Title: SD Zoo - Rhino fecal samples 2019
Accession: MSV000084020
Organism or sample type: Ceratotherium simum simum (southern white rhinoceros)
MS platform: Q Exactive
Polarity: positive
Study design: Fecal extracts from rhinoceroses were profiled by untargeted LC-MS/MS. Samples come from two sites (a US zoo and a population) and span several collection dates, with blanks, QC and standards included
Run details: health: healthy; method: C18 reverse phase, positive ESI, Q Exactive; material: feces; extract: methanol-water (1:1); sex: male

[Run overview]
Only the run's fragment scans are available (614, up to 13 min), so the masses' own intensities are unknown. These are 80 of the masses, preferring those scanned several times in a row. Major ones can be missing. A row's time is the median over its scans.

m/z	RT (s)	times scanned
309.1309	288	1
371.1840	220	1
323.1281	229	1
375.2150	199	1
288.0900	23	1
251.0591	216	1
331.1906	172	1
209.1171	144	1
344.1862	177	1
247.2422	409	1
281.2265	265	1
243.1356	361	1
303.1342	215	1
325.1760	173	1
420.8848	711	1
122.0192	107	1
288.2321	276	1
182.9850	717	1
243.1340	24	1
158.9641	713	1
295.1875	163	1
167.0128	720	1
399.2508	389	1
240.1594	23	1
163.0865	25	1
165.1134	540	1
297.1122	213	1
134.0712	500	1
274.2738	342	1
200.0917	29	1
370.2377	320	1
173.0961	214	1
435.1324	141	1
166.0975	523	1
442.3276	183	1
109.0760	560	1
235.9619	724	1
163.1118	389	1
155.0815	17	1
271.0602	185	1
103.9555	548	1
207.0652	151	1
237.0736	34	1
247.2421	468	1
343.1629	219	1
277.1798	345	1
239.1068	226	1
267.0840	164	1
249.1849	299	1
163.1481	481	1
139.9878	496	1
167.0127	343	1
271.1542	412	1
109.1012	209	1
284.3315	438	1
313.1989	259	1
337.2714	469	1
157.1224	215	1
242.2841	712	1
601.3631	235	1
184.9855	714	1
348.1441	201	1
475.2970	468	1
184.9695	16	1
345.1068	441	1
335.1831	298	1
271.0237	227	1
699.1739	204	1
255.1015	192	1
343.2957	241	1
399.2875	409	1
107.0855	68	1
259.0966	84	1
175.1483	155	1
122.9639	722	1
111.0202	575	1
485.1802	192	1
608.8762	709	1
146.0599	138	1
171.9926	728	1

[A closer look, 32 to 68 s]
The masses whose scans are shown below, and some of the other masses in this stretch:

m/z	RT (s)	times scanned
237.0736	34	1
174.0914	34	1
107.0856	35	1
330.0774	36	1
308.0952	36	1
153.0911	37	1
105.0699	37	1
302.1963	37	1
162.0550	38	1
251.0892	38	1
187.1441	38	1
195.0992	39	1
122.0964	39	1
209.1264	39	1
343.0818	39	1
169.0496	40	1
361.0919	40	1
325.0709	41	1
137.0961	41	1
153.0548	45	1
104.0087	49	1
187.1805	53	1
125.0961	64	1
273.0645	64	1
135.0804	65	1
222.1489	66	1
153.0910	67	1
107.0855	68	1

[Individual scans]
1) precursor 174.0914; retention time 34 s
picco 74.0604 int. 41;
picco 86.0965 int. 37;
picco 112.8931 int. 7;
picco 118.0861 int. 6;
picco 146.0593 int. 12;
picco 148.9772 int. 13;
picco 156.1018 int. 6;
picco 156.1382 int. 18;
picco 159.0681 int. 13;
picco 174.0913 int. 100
Likely formula C11H11NO ([M+H]+, ion C11H12NO+).

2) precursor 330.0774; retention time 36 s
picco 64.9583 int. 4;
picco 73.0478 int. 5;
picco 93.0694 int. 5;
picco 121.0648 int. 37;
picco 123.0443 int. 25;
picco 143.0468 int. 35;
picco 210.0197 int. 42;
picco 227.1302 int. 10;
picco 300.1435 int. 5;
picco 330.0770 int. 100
Ion formula probably C15H17NNaO4S+.
Peak assignments:
- 93.0694 C7H9+
- 121.0648 C8H9O+
- 123.0443 C7H7O2+
- 143.0468 C8H8NaO+ (loss of C7H9NO3S)
- 210.0197 C7H9NNaO3S+ (loss of C8H8O)
- 227.1302 C15H17NO+•
- 330.0770 C15H17NNaO4S+ precursor
Chance of each structure for C15H17NO4S [M+Na]+:
- 4-methoxy-N-[(4-methoxyphenyl)methyl]benzenesulfonamide, COc1ccc(CNS(=O)(=O)c2ccc(OC)cc2)cc1, p=27%
- other, p=73%

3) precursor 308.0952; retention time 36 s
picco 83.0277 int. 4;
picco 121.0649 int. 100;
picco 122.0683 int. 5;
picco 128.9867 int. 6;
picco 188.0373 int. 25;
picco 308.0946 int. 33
Formula candidates: C15H18NO4S+, score 0.61. The first would be C15H17NO4S as [M+H]+. Under C15H18NO4S+: assigned ions: 188.0373 C7H10NO3S+, 121.0649 C8H9O+.

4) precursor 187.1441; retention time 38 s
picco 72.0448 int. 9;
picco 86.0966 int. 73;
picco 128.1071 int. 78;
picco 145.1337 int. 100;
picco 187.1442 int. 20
[M+H]+ of N-(5-acetamidopentyl)acetamide (C9H18N2O2); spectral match. CC(=O)NCCCCCNC(C)=O No standard was run, so an isomer is possible. (Organic acids and derivatives / Carboxylic acids and derivatives).
Peak assignments:
- 72.0448 C3H6NO+ (loss of C6H13NO)
- 86.0966 C5H12N+ (loss of C4H7NO2)
- 128.1071 C7H14NO+ (*CCCCCNC(C)=O)
- 145.1337 C7H17N2O+ (loss of C2H2O)
- 187.1442 C9H19N2O2+ precursor

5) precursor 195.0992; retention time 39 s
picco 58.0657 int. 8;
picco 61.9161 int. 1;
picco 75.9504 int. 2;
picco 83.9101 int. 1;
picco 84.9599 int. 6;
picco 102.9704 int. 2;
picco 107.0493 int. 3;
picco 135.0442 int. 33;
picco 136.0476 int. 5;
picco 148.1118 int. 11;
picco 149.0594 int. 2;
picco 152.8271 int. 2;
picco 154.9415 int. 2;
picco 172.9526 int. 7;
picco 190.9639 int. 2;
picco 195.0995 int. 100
Ion formula probably C9H16NaO3+. Another ion of the same compound would help confirm this.

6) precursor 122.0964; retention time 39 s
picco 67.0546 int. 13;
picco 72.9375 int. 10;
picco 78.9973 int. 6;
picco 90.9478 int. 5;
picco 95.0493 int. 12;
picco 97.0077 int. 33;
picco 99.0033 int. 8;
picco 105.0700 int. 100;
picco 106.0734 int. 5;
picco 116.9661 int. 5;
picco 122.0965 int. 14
Composition C8H12N+; not identified further. Likely class: Benzene and substituted derivatives.
Peak assignments:
- 67.0546 C5H7+ (loss of C3H5N)
- 105.0700 C8H9+ (loss of NH3)
- 122.0965 C8H12N+ precursor

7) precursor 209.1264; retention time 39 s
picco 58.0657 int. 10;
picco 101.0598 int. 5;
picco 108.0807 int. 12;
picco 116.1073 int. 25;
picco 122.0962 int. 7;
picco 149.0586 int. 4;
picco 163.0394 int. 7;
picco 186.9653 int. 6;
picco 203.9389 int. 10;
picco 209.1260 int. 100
Appears at about the same time as scan 4, and the two masses fit one molecule, C9H18N2O2, as [M+H]+ there and [M+Na]+ here. C9H18N2O2, seen as [M+Na]+; assigned to N-(5-acetamidopentyl)acetamide, CC(=O)NCCCCCNC(C)=O. Likely class: Carboxylic acids and derivatives. Another ion of the same compound would help confirm this.
Peak assignments:
- 58.0657 C3H8N+ (loss of C6H10NNaO2)
- 101.0598 C5H9O2+ (loss of C4H9N2Na)
- 108.0807 C7H10N+
- 116.1073 C6H14NO+ (*CCCCNC(C)=O)
- 122.0962 C8H12N+
- 209.1260 C9H18N2NaO2+ precursor

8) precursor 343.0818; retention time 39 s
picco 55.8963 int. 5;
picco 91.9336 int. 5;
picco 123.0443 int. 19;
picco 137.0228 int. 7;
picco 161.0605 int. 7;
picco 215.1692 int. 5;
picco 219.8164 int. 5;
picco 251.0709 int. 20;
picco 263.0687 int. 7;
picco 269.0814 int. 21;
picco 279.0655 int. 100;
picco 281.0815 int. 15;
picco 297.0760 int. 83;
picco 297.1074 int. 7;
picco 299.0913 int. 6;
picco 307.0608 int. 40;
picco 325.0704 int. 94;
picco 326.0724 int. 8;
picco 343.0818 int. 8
Composition C18H15O7+; not identified further.
Peak assignments:
- 123.0443 C7H7O2+
- 137.0228 C7H5O3+
- 161.0605 C10H9O2+ (loss of C8H6O5)
- 251.0709 C16H11O3+ (loss of C2H4O4)
- 269.0814 C16H13O4+ (loss of C2H2O3)
- 279.0655 C17H11O4+ (loss of CH2O2 + H2O)
- 281.0815 C17H13O4+ (loss of CH2O3)
- 297.0760 C17H13O5+ (loss of CH2O2)
- 299.0913 C17H15O5+ (loss of CO2)
- 307.0608 C18H11O5+ (loss of 2 H2O)
- 325.0704 C18H13O6+ (loss of H2O)
- 343.0818 C18H15O7+ precursor

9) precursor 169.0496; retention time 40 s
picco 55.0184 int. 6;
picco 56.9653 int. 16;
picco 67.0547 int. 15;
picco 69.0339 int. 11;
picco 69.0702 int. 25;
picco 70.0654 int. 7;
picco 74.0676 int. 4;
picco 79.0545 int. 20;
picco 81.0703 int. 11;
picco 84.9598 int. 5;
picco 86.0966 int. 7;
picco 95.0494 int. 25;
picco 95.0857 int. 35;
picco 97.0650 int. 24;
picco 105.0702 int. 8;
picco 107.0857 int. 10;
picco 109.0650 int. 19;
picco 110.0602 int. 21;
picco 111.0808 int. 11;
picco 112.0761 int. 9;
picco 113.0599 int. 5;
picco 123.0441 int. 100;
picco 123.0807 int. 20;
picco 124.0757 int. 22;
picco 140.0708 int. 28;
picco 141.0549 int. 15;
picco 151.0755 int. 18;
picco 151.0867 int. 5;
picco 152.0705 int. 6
Likely formula C8H8O4 ([M+H]+, ion C8H9O4+).
Peak assignments:
- 55.0184 C3H3O+ (loss of C5H6O3)
- 67.0547 C5H7+ (loss of C3H2O4)
- 69.0339 C4H5O+ (loss of C4H4O3)
- 69.0702 C5H9+ (loss of C3O4)
- 79.0545 C6H7+ (loss of C2H2O4)
- 81.0703 C6H9+ (loss of C2O4)
- 95.0494 C6H7O+ (loss of C2H2O3)
- 97.0650 C6H9O+ (loss of C2O3)
- 113.0599 C6H9O2+ (loss of C2O2)
- 123.0441 C7H7O2+ (loss of CH2O2)
- 141.0549 C7H9O3+ (loss of CO)

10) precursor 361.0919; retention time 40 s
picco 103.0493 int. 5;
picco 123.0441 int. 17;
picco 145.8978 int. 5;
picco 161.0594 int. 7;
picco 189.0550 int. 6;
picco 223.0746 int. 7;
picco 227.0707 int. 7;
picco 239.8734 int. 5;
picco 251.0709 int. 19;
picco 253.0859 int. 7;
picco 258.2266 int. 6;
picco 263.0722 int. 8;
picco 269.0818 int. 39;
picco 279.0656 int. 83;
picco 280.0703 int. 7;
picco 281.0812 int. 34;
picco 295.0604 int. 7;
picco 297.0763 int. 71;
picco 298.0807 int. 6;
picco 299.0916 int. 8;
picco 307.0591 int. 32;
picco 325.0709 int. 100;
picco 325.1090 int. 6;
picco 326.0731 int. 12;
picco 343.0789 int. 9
Composition C18H17O8+; not identified further.
Peak assignments:
- 123.0441 C7H7O2+
- 161.0594 C10H9O2+
- 189.0550 C11H9O3+ (loss of C7H8O5)
- 223.0746 C15H11O2+ (loss of C3H6O6)
- 227.0707 C14H11O3+ (loss of C4H6O5)
- 251.0709 C16H11O3+ (loss of C2H6O5)
- 253.0859 C16H13O3+ (loss of C2H4O5)
- 269.0818 C16H13O4+ (loss of C2H4O4)
- 279.0656 C17H11O4+
- 281.0812 C17H13O4+ (loss of CH4O4)
- 295.0604 C17H11O5+
- 297.0763 C17H13O5+ (loss of CH2O2 + H2O)
- 299.0916 C17H15O5+ (loss of CH2O3)
- 325.0709 C18H13O6+ (loss of 2 H2O)

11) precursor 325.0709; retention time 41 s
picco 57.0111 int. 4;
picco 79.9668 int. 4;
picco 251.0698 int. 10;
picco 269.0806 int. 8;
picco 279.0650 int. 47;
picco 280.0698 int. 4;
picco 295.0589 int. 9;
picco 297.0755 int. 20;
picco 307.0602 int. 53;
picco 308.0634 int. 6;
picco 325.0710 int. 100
Composition C18H13O6+; not identified further.
Peak assignments:
- 251.0698 C16H11O3+ (loss of C2H2O3)
- 269.0806 C16H13O4+ (loss of C2O2)
- 279.0650 C17H11O4+ (loss of CH2O2)
- 297.0755 C17H13O5+ (loss of CO)
- 307.0602 C18H11O5+ (loss of H2O)
- 325.0710 C18H13O6+ precursor

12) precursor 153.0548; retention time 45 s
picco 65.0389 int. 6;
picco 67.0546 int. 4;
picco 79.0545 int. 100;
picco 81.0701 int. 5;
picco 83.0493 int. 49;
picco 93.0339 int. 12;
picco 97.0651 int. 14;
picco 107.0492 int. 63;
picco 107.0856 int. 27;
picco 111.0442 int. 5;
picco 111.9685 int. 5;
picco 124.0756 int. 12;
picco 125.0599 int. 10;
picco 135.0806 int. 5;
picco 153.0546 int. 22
Likely formula C8H8O3 ([M+H]+, ion C8H9O3+).
Peak assignments:
- 65.0389 C5H5+ (loss of C3H4O3)
- 67.0546 C5H7+ (loss of C3H2O3)
- 79.0545 C6H7+ (loss of C2H2O3)
- 81.0701 C6H9+ (loss of C2O3)
- 83.0493 C5H7O+ (loss of C3H2O2)
- 93.0339 C6H5O+ (loss of C2H4O2)
- 97.0651 C6H9O+ (loss of C2O2)
- 107.0492 C7H7O+ (loss of CH2O2)
- 111.0442 C6H7O2+ (loss of C2H2O)
- 125.0599 C7H9O2+ (loss of CO)
- 153.0546 C8H9O3+ precursor
Chance of each structure for C8H8O3 [M+H]+:
- 6,8a-dihydro-4aH-pyrano[3,2-b]pyran-2-one, O=C1C=CC2OCC=CC2O1, p=6%
- CC1OC1C=C1C=CC(=O)O1 (in silico), p=6%
- 5-[(E)-4-hydroxybut-2-enylidene]furan-2-one, O=C1C=CC(=CC=CCO)O1, p=3%
- other, p=85%

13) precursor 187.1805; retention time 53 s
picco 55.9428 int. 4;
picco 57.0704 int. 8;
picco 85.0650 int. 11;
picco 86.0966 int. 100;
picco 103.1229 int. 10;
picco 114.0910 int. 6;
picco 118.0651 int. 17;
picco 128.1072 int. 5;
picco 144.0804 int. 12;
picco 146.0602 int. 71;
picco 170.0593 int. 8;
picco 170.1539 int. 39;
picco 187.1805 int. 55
Likely formula C10H22N2O ([M+H]+, ion C10H23N2O+). Likely class: Carboximidic acids and derivatives.
Peak assignments:
- 57.0704 C4H9+ (loss of C6H14N2O)
- 85.0650 C5H9O+ (loss of C5H14N2)
- 86.0966 C5H12N+ (loss of C5H11NO)
- 103.1229 C5H15N2+ (loss of C5H8O)
- 114.0910 C6H12NO+ (loss of C4H11N)
- 128.1072 C7H14NO+ (loss of C3H9N)
- 170.1539 C10H20NO+ (loss of NH3)
- 187.1805 C10H23N2O+ precursor
Chance of each structure for C10H22N2O [M+H]+:
- C5:0 Cadaverine, CCCCC(=O)NCCCCCN (in silico), p=8%
- N-(5-aminopentyl)-3-methylbutanamide, CC(C)CC(=O)NCCCCCN (in silico), p=4%
- other, p=88%

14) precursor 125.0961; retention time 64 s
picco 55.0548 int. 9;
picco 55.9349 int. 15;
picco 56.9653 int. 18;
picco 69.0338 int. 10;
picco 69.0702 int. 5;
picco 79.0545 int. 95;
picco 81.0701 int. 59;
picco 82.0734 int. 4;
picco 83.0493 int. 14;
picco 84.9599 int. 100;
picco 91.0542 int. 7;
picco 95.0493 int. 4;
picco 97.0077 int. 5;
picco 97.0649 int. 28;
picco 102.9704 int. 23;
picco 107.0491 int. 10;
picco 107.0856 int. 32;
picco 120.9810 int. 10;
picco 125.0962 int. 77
Composition C8H13O+; not identified further. Possibly formed in the source.
Peak assignments:
- 55.0548 C4H7+ (loss of C4H6O)
- 69.0338 C4H5O+ (loss of C4H8)
- 69.0702 C5H9+ (loss of C3H4O)
- 79.0545 C6H7+ (loss of C2H6O)
- 81.0701 C6H9+ (loss of C2H4O)
- 83.0493 C5H7O+ (loss of C3H6)
- 91.0542 C7H7+
- 95.0493 C6H7O+ (loss of C2H6)
- 97.0649 C6H9O+ (loss of C2H4)
- 107.0856 C8H11+ (loss of H2O)
- 125.0962 C8H13O+ precursor

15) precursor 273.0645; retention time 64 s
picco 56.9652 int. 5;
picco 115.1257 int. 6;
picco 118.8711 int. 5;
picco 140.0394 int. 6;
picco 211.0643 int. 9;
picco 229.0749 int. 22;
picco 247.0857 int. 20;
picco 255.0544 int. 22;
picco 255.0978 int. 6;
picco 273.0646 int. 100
Neutral losses: H2O to 255.0544, CO2 to 229.0749.

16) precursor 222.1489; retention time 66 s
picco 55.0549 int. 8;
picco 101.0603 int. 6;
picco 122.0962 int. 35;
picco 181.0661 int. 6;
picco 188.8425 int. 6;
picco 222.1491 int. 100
Composition C13H20NO2+; not identified further.
Peak assignments:
- 55.0549 C4H7+ (loss of C9H13NO2)
- 101.0603 C5H9O2+ (loss of C8H11N)
- 122.0962 C8H12N+ (loss of C5H8O2)
- 222.1491 C13H20NO2+ precursor

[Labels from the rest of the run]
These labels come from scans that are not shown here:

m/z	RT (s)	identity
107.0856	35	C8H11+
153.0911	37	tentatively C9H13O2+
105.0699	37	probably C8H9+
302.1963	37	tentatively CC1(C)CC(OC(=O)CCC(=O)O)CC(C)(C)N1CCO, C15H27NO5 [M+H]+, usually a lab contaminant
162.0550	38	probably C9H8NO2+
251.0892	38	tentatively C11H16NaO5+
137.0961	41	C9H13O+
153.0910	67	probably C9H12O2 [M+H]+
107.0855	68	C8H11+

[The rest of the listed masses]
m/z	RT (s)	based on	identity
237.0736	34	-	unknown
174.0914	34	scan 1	probably C11H11NO [M+H]+
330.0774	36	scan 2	tentatively C15H17NNaO4S+
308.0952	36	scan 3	unknown
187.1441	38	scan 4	putatively N-(5-acetamidopentyl)acetamide, C9H18N2O2 [M+H]+
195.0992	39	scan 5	tentatively C9H16NaO3+
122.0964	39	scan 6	C8H12N+
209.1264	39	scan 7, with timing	probably [M+Na]+ of the molecule that gives 187.1441 (putatively N-(5-acetamidopentyl)acetamide)
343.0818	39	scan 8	C18H15O7+
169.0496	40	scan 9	probably C8H8O4 [M+H]+
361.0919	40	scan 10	C18H17O8+
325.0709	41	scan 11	C18H13O6+
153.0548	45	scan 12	probably C8H8O3 [M+H]+
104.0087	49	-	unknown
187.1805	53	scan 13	probably C10H22N2O [M+H]+
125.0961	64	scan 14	probably C8H13O+
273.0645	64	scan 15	unknown
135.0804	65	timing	probably [M+H-H2O]+ of the molecule that gives 153.0910 (C9H12O2)
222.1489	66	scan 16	C13H20NO2+

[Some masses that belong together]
- At 38 s, 2 masses probably come from one molecule, putatively N-(5-acetamidopentyl)acetamide (C9H18N2O2): 187.1441 [M+H]+ and 209.1264 [M+Na]+.
- At 67 s, 2 masses probably come from one molecule, C9H12O2: 153.0910 [M+H]+ and 135.0804 [M+H-H2O]+.